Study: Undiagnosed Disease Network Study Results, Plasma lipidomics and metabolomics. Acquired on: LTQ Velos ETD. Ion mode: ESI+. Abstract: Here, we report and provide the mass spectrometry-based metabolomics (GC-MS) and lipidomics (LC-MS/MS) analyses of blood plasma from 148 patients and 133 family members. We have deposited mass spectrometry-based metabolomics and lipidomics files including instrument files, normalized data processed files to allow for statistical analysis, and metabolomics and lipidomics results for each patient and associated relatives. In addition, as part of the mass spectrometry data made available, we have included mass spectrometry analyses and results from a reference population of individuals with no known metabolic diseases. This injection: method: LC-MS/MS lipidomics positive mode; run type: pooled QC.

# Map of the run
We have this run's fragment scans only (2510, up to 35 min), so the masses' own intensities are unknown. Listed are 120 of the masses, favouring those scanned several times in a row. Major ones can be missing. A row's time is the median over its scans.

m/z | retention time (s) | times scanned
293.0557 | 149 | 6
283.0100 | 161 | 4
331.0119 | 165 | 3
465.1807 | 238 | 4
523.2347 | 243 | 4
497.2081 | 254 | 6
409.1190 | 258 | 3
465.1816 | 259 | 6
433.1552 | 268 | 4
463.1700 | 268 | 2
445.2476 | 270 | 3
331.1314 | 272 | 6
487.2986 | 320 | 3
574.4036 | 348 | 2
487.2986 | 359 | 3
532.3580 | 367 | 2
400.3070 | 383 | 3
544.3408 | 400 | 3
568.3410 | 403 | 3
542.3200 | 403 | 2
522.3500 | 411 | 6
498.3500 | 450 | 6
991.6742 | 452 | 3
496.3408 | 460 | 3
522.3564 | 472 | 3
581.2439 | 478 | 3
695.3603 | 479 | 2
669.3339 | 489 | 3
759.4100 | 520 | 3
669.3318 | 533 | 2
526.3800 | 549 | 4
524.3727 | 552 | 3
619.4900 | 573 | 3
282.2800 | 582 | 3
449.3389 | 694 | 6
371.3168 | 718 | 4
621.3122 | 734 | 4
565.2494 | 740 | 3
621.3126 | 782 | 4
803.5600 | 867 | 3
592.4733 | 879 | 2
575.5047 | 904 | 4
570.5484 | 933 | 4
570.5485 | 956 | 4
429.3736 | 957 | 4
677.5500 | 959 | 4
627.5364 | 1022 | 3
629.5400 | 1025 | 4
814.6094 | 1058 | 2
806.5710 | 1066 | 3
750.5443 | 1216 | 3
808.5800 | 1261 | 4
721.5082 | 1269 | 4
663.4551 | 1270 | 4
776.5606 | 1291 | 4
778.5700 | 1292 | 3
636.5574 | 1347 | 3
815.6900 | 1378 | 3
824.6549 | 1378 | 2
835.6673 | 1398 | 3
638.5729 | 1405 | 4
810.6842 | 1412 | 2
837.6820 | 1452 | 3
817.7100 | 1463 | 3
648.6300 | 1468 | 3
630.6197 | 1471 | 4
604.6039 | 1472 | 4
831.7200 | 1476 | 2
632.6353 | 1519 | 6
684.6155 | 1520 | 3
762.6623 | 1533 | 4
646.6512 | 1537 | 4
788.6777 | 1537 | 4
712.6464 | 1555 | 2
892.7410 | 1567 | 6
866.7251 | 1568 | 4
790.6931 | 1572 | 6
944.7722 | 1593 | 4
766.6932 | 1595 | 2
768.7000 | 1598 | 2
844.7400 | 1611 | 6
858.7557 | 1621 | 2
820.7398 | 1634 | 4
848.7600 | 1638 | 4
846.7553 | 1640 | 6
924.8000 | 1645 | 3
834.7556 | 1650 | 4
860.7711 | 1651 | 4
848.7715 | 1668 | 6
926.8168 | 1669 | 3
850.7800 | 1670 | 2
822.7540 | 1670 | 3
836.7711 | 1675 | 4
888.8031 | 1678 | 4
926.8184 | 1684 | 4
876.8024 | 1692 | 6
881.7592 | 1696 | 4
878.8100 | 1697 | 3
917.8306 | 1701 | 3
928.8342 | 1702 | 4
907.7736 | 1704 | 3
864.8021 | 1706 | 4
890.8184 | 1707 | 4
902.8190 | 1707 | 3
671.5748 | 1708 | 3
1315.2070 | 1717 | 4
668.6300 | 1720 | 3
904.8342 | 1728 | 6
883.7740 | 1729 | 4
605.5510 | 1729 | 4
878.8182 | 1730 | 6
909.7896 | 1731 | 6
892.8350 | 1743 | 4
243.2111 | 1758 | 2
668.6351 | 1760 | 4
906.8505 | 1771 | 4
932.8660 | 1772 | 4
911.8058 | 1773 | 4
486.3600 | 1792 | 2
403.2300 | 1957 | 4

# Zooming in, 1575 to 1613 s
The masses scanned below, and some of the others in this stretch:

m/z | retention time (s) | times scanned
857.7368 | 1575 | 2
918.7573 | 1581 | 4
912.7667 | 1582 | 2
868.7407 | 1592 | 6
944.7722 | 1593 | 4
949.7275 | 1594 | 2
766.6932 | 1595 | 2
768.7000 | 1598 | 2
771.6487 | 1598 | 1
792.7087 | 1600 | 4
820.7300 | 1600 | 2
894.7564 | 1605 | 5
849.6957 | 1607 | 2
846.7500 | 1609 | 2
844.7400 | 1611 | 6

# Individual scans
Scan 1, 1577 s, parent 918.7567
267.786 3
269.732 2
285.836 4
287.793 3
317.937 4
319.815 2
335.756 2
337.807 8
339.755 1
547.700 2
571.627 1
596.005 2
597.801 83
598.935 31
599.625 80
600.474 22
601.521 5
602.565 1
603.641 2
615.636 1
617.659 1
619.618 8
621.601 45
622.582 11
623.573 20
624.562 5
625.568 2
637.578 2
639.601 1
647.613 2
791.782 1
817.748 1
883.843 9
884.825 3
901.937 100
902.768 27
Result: Best ion formula, uncertain: C59H100NO6+. Much of the strong signal is not assigned to this ion.

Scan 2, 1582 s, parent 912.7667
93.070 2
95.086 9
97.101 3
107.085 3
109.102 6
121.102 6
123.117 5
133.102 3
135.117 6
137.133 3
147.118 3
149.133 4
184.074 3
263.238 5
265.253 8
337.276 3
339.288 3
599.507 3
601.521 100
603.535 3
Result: Best ion formula, uncertain: C57H102NO7+.

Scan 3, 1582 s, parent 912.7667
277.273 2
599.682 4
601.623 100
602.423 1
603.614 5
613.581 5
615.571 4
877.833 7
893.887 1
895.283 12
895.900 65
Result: Best ion formula, uncertain: C57H102NO7+. A better scan would help confirm this.

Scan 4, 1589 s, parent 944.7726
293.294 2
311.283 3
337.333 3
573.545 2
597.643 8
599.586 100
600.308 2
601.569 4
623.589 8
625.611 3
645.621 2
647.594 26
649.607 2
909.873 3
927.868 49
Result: Best ion formula, uncertain: C61H102NO6+. A better scan would help confirm this. (p = 0.88)

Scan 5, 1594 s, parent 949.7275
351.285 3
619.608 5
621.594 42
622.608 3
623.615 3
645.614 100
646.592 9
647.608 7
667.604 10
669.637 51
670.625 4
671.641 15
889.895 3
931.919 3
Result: Ion formula C61H98NaO6+; adduct and structure open. A better scan would help confirm this.

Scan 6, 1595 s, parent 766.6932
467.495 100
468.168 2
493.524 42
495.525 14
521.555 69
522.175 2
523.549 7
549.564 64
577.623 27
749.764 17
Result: Ion formula C47H92NO6+; adduct and structure open. (p = 0.95) Class: Glycerolipids. A better scan would help confirm this.

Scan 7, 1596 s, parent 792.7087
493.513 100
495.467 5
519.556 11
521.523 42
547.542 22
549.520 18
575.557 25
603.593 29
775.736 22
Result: Ion formula C49H94NO6+; adduct and structure open. A better scan would help confirm this. Much of the strong signal is not assigned to this ion.

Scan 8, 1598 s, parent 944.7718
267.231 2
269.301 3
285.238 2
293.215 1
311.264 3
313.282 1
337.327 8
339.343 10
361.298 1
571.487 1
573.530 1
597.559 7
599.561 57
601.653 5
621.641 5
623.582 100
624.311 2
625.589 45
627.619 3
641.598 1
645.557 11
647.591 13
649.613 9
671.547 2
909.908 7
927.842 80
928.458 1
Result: Best ion formula, uncertain: C61H102NO6+.

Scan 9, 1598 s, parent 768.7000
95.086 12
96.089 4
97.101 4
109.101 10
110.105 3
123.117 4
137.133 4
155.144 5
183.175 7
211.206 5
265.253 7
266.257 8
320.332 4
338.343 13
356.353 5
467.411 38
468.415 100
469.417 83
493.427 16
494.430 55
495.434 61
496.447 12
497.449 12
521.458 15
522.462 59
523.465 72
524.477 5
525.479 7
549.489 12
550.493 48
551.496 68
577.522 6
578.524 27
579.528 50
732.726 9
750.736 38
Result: Best ion formula, uncertain: C47H92NO6+. What was isolated is the M+2 isotope of that ion.

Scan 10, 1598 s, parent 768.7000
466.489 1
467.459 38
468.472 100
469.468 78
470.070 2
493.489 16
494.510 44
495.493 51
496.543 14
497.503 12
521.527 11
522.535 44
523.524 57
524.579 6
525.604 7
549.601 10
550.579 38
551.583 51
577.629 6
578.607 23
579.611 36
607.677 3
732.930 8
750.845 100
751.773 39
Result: Ion formula C47H92NO6+; adduct and structure open. What was isolated is the M+2 isotope of that ion.

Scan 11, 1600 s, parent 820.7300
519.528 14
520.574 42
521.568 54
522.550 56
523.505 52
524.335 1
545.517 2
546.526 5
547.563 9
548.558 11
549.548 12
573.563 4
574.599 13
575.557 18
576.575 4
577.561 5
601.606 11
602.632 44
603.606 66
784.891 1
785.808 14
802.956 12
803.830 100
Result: Best ion formula, uncertain: C51H96NO6+. What was isolated is the M+2 isotope of that ion.

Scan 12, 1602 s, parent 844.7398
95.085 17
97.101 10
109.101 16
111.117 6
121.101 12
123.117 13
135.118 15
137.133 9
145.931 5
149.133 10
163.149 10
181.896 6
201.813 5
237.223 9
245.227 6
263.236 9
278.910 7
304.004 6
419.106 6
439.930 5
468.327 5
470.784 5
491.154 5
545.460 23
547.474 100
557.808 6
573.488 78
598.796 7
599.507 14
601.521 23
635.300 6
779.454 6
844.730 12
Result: triacylglycerol; TG 50:4; C53H94O6; [M+NH4]+.

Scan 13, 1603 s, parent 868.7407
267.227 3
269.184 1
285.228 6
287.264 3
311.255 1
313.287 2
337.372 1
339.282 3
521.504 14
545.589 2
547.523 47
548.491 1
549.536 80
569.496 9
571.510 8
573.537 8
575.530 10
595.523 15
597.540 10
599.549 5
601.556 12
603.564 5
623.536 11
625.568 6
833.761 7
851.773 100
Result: Best ion formula, uncertain: C55H98NO6+.

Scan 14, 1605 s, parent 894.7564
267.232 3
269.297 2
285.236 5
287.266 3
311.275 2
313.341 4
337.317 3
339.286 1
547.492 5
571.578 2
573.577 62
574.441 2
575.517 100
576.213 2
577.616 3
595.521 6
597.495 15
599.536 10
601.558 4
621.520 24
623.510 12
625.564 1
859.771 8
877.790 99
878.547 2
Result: Best ion formula, uncertain: C57H100NO6+.

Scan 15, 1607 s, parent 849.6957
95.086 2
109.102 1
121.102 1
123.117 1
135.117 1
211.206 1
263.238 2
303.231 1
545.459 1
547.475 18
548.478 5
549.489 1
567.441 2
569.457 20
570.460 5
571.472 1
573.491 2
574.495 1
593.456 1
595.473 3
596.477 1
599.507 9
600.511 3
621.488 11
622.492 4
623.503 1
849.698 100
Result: Appears at about the same time as scan 12, and the two masses fit one molecule, C53H94O6, as [M+NH4]+ there and [M+Na]+ here. The ion is then C53H94NaO6+.

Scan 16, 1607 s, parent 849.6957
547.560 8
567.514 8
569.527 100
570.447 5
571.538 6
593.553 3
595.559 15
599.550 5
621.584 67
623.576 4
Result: Comes out with scan 12, and together they fit one molecule, C53H94O6, as [M+NH4]+ there and [M+Na]+ here. That would make the ion C53H94NaO6+.

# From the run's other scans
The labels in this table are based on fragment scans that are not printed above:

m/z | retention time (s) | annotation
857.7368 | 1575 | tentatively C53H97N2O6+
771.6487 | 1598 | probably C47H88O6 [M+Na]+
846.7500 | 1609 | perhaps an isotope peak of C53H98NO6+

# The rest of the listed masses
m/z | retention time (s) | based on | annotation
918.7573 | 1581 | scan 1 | tentatively C59H100NO6+ (the spectrum may be mixed)
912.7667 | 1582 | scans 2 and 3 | tentatively C57H102NO7+
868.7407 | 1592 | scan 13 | tentatively C55H98NO6+
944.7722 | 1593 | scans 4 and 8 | tentatively C61H102NO6+
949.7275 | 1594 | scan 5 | probably C61H98NaO6+
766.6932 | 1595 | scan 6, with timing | probably [M+NH4]+ of the molecule that gives 771.6487 (C47H88O6)
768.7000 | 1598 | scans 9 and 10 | perhaps an isotope peak of C47H92NO6+
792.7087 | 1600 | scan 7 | probably C49H94NO6+ (the spectrum may be mixed)
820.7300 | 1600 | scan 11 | perhaps an isotope peak of C51H96NO6+
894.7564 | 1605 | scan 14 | tentatively C57H100NO6+
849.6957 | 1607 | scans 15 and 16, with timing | probably [M+Na]+ of the molecule that gives 844.7400 (TG 50:4)
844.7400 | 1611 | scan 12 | TG 50:4, C53H94O6 [M+NH4]+

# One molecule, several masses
- At 1598 s, 2 masses probably come from one molecule, C47H88O6: 771.6487 [M+Na]+ and 766.6932 [M+NH4]+.
- At 1611 s, 2 masses probably come from one molecule, TG 50:4 (C53H94O6): 844.7400 [M+NH4]+ and 849.6957 [M+Na]+.